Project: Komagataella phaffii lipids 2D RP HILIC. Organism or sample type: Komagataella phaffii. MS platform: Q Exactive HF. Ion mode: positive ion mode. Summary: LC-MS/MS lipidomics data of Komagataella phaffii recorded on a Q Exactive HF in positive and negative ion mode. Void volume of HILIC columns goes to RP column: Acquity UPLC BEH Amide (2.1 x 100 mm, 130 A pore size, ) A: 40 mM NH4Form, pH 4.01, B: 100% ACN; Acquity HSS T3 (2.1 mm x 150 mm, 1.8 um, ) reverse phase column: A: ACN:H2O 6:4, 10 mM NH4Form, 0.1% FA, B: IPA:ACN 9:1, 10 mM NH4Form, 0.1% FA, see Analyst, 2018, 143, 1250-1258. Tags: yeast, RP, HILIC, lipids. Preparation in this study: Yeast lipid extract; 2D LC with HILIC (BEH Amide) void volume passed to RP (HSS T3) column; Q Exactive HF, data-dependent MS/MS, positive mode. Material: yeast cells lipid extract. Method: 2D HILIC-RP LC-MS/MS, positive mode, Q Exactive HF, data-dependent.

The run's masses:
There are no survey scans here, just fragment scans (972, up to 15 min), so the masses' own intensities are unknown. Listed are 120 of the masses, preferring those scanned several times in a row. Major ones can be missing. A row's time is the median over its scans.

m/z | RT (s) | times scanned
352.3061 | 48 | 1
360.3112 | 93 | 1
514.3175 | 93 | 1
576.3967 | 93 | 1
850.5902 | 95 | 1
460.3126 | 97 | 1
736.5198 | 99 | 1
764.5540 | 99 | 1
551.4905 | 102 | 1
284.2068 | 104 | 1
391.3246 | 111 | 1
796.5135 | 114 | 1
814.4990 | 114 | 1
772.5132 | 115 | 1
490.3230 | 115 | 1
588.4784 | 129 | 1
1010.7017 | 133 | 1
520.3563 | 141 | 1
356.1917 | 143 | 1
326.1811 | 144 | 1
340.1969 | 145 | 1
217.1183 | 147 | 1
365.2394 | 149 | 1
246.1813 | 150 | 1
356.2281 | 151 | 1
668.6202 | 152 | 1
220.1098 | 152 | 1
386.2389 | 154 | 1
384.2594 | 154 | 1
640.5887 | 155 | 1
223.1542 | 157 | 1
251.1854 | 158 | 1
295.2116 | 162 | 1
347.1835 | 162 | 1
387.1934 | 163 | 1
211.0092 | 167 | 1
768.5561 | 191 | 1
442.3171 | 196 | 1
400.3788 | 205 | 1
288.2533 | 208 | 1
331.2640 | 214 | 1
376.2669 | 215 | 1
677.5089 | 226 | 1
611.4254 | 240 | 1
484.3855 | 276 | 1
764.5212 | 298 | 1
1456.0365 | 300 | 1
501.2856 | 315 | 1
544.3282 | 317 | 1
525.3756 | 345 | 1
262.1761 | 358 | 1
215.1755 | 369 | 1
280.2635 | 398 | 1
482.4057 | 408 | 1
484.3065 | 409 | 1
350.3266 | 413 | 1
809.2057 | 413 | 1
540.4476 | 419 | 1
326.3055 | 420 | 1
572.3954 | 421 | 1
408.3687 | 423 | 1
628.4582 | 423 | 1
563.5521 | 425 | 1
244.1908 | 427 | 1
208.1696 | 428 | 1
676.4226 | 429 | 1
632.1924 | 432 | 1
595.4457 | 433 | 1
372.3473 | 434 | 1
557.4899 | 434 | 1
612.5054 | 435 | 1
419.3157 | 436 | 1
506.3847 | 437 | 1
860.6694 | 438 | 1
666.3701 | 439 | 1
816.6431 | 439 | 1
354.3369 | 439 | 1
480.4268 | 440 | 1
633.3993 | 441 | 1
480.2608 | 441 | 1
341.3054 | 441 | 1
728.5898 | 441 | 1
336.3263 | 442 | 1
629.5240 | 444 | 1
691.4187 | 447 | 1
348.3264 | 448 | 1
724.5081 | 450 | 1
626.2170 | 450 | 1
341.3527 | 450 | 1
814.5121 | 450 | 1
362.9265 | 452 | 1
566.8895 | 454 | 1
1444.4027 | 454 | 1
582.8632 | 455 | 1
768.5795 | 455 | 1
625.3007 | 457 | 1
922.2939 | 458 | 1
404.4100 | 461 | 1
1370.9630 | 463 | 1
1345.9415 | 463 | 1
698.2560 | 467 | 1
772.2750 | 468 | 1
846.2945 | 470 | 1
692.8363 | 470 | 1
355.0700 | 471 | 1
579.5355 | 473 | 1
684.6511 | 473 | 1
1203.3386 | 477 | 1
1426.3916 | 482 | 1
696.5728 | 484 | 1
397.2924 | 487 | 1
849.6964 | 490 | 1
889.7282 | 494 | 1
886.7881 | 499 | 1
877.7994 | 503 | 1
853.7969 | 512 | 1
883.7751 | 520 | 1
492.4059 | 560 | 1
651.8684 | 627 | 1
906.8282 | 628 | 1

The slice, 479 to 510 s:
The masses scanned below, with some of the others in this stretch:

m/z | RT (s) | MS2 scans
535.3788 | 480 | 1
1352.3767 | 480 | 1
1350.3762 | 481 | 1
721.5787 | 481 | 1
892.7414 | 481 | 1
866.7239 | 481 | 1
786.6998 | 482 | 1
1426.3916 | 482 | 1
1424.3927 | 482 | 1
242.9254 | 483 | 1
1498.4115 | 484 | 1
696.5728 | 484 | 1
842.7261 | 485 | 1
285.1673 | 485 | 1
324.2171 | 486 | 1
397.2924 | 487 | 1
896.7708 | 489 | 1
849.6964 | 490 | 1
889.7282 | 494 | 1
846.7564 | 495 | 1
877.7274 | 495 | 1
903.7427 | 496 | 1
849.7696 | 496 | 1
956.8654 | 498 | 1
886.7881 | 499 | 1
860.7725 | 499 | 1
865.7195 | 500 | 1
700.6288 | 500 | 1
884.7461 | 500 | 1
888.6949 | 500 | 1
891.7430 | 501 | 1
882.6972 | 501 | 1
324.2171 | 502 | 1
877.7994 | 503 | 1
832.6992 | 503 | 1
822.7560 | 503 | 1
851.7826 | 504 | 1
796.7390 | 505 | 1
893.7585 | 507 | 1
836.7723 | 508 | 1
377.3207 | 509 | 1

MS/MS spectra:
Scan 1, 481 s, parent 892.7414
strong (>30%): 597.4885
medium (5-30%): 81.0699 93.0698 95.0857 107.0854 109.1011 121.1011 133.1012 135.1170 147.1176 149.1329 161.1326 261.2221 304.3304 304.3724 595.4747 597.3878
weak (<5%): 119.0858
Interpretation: [M+NH4]+ of TG 54:8, C57H94O6 (rule-based lipid annotation).
Assigned peaks:
597.4885: C39H65O4+
595.4747: C39H63O4+
261.2221: C18H29O+
161.1326: C12H17+
149.1329: C11H17+
147.1176: C11H15+
135.1170: C10H15+
133.1012: C10H13+
121.1011: C9H13+
119.0858: C9H11+
109.1011: C8H13+
107.0854: C8H11+
95.0857: C7H11+
93.0698: C7H9+
81.0699: C6H9+

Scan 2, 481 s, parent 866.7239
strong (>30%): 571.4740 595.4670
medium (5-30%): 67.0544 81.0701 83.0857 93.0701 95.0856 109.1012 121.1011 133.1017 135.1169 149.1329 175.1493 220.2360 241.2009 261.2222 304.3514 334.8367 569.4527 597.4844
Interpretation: [M+NH4]+ of TG 52:7, C55H92O6 (rule-based lipid annotation).
Assigned peaks:
571.4740: C37H63O4+
261.2222: C18H29O+
149.1329: C11H17+
135.1169: C10H15+
133.1017: C10H13+
121.1011: C9H13+
109.1012: C8H13+
95.0856: C7H11+
93.0701: C7H9+
83.0857: C6H11+
81.0701: C6H9+
67.0544: C5H7+

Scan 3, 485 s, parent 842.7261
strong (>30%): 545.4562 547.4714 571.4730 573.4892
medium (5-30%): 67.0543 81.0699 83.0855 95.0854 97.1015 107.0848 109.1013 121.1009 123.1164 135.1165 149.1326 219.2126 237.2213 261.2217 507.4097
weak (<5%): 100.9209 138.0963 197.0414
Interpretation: [M+NH4]+ of TG 50:5, C53H92O6 (rule-based lipid annotation).
Assigned peaks:
573.4892: C37H65O4+
571.4730: C37H63O4+
547.4714: C35H63O4+
545.4562: C35H61O4+
261.2217: C18H29O+
237.2213: C16H29O+
149.1326: C11H17+
135.1165: C10H15+
123.1164: C9H15+
121.1009: C9H13+
109.1013: C8H13+
107.0848: C8H11+
97.1015: C7H13+
95.0854: C7H11+
83.0855: C6H11+
81.0699: C6H9+
67.0543: C5H7+

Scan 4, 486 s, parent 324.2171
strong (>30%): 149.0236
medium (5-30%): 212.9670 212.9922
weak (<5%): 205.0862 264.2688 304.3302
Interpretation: The ion is C18H30NO4+.
Assigned peaks:
149.0236: C8H5O3+

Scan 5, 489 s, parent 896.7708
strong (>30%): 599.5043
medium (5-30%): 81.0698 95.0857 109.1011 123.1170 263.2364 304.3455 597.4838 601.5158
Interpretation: Lipid: TG 54:6 (C57H98O6, [M+NH4]+).
Assigned peaks:
599.5043: C39H67O4+
263.2364: C18H31O+
123.1170: C9H15+
109.1011: C8H13+
95.0857: C7H11+
81.0698: C6H9+

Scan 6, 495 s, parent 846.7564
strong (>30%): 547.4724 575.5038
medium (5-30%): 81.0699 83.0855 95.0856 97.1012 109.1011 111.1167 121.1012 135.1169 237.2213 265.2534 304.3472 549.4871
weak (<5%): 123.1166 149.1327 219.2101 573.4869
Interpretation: [M+NH4]+ of TG 50:3, C53H96O6 (rule-based lipid annotation).
Assigned peaks:
575.5038: C37H67O4+
573.4869: C37H65O4+
549.4871: C35H65O4+
547.4724: C35H63O4+
265.2534: C18H33O+
237.2213: C16H29O+
219.2101: C16H27+
149.1327: C11H17+
135.1169: C10H15+
123.1166: C9H15+
121.1012: C9H13+
111.1167: C8H15+
109.1011: C8H13+
97.1012: C7H13+
95.0856: C7H11+
83.0855: C6H11+
81.0699: C6H9+

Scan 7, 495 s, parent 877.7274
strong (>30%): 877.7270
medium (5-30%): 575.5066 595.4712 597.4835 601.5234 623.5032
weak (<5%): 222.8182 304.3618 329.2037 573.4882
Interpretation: C55H98NaO6+; most likely C55H98O6 as [M+Na]+. No structure assigned.
Assigned peaks:
877.7270: precursor
597.4835: C37H66NaO4+
575.5066: C37H67O4+

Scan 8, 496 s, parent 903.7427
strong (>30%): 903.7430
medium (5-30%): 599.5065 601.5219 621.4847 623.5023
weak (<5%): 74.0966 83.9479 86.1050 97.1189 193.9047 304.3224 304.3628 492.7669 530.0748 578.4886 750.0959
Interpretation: C57H100NaO6+; most likely C57H100O6 as [M+Na]+. No structure assigned. Class: Glycerolipids.
Assigned peaks:
903.7430: precursor
621.4847: C39H66NaO4+
601.5219: C39H69O4+
599.5065: C39H67O4+

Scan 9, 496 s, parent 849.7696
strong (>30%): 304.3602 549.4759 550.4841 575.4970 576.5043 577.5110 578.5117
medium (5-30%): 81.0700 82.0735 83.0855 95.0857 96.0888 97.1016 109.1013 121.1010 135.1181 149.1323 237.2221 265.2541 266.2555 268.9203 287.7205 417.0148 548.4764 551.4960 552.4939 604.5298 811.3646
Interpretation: Ion formula probably C53H102NO6+. The selected precursor is its M+1 isotope peak.

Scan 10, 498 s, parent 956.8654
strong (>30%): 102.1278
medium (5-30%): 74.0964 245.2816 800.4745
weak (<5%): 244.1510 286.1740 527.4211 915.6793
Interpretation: The ion is C61H114NO6+. Class: Glycerolipids.

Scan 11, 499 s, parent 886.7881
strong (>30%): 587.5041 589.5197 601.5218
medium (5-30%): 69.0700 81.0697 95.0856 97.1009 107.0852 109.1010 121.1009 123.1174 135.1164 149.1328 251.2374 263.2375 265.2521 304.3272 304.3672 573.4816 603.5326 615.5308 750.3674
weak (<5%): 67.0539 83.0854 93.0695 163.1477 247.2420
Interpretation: triacylglycerol; TG 53:4; C56H100O6; [M+NH4]+.
Assigned peaks:
603.5326: C39H71O4+
601.5218: C39H69O4+
589.5197: C38H69O4+
587.5041: C38H67O4+
265.2521: C18H33O+
263.2375: C18H31O+
251.2374: C17H31O+
247.2420: C18H31+
163.1477: C12H19+
149.1328: C11H17+
135.1164: C10H15+
123.1174: C9H15+
121.1009: C9H13+
109.1010: C8H13+
107.0852: C8H11+
97.1009: C7H13+
95.0856: C7H11+
93.0695: C7H9+
83.0854: C6H11+
81.0697: C6H9+
69.0700: C5H9+
67.0539: C5H7+

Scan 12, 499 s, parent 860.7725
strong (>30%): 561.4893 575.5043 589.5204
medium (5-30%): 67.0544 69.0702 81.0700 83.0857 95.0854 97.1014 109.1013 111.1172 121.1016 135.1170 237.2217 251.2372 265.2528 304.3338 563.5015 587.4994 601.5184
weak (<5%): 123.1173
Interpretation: [M+NH4]+ of TG 51:3, C54H98O6 (rule-based lipid annotation).
Assigned peaks:
601.5184: C39H69O4+
589.5204: C38H69O4+
575.5043: C37H67O4+
563.5015: C36H67O4+
561.4893: C36H65O4+
265.2528: C18H33O+
251.2372: C17H31O+
237.2217: C16H29O+
135.1170: C10H15+
123.1173: C9H15+
121.1016: C9H13+
111.1172: C8H15+
109.1013: C8H13+
97.1014: C7H13+
95.0854: C7H11+
83.0857: C6H11+
81.0700: C6H9+
69.0702: C5H9+
67.0544: C5H7+

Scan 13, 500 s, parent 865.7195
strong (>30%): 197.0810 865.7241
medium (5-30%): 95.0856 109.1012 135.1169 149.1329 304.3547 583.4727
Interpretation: Ion formula probably C56H95O6+.

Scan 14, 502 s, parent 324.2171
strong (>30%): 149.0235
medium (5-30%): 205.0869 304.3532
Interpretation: The ion is C18H30NO4+. Class: Benzene and substituted derivatives.
Assigned peaks:
149.0235: C8H5O3+

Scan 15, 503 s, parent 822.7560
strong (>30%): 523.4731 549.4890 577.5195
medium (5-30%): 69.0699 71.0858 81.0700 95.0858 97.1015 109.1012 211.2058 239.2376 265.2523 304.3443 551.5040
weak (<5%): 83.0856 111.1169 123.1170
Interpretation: [M+NH4]+ of TG 48:1, C51H96O6 (rule-based lipid annotation).
Assigned peaks:
577.5195: C37H69O4+
551.5040: C35H67O4+
549.4890: C35H65O4+
523.4731: C33H63O4+
265.2523: C18H33O+
239.2376: C16H31O+
211.2058: C14H27O+
123.1170: C9H15+
111.1169: C8H15+
109.1012: C8H13+
97.1015: C7H13+
95.0858: C7H11+
83.0856: C6H11+
81.0700: C6H9+
71.0858: C5H11+
69.0699: C5H9+

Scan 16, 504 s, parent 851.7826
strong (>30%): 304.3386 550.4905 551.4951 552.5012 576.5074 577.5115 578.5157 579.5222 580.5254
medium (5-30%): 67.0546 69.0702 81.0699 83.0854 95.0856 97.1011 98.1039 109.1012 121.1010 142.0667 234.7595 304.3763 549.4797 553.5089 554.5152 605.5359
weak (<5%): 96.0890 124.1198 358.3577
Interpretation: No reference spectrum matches. Formula: undetermined. Low-mass fragments fit 121.1010 C9H13+, 109.1012 C8H13+, 97.1011 C7H13+, 95.0856 C7H11+, 83.0854 C6H11+, 81.0699 C6H9+, 69.0702 C5H9+, 67.0546 C5H7+.

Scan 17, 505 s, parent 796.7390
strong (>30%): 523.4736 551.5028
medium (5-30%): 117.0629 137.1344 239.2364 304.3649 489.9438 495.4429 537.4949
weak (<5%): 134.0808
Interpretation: Lipid: TG 46:0 (C49H94O6, [M+NH4]+).
Assigned peaks:
551.5028: C35H67O4+
523.4736: C33H63O4+
495.4429: C31H59O4+
239.2364: C16H31O+
134.0808: C5H12NO3+

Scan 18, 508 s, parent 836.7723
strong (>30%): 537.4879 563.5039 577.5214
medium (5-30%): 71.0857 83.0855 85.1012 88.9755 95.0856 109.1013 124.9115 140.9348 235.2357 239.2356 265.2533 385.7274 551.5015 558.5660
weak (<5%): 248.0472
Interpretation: Lipid: TG 49:1 (C52H98O6, [M+NH4]+).
Assigned peaks:
577.5214: C37H69O4+
563.5039: C36H67O4+
551.5015: C35H67O4+
537.4879: C34H65O4+
265.2533: C18H33O+
109.1013: C8H13+
95.0856: C7H11+
85.1012: C6H13+
83.0855: C6H11+
71.0857: C5H11+

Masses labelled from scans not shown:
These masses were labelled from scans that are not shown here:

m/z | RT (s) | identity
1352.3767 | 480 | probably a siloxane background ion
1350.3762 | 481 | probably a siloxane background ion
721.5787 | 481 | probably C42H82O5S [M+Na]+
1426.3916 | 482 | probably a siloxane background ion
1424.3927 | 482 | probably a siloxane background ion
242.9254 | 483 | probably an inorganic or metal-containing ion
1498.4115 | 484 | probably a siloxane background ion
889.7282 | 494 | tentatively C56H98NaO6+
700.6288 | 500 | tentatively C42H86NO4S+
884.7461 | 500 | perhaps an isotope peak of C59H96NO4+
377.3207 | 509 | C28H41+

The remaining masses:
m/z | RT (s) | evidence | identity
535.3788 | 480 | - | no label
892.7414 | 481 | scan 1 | TG 54:8, C57H94O6 [M+NH4]+
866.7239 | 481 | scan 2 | TG 52:7, C55H92O6 [M+NH4]+
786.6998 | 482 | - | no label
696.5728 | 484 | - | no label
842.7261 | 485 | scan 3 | TG 50:5, C53H92O6 [M+NH4]+
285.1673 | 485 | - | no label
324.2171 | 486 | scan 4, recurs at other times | C18H30NO4+ (perhaps background, or a peak's tail)
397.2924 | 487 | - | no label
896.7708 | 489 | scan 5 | TG 54:6, C57H98O6 [M+NH4]+
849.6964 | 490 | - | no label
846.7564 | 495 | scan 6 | TG 50:3, C53H96O6 [M+NH4]+
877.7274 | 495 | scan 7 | probably C55H98O6 [M+Na]+
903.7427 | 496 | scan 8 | probably C57H100O6 [M+Na]+
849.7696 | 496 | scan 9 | perhaps an isotope peak of C53H102NO6+
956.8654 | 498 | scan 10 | C61H114NO6+
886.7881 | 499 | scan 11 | TG 53:4, C56H100O6 [M+NH4]+
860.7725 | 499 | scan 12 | TG 51:3, C54H98O6 [M+NH4]+
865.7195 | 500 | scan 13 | perhaps an isotope peak of C56H95O6+
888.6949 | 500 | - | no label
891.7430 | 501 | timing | probably [M+Na]+ of the molecule that gives 886.7881 (TG 53:4)
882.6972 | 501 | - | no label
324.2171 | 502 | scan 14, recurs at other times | C18H30NO4+ (perhaps background, or a peak's tail)
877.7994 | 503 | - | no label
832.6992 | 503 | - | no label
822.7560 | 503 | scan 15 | TG 48:1, C51H96O6 [M+NH4]+
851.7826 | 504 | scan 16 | no label
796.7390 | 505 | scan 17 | TG 46:0, C49H94O6 [M+NH4]+
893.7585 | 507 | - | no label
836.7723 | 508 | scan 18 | TG 49:1, C52H98O6 [M+NH4]+

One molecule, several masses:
- At 499 s, 2 masses probably come from one molecule, TG 53:4 (C56H100O6): 886.7881 [M+NH4]+ and 891.7430 [M+Na]+.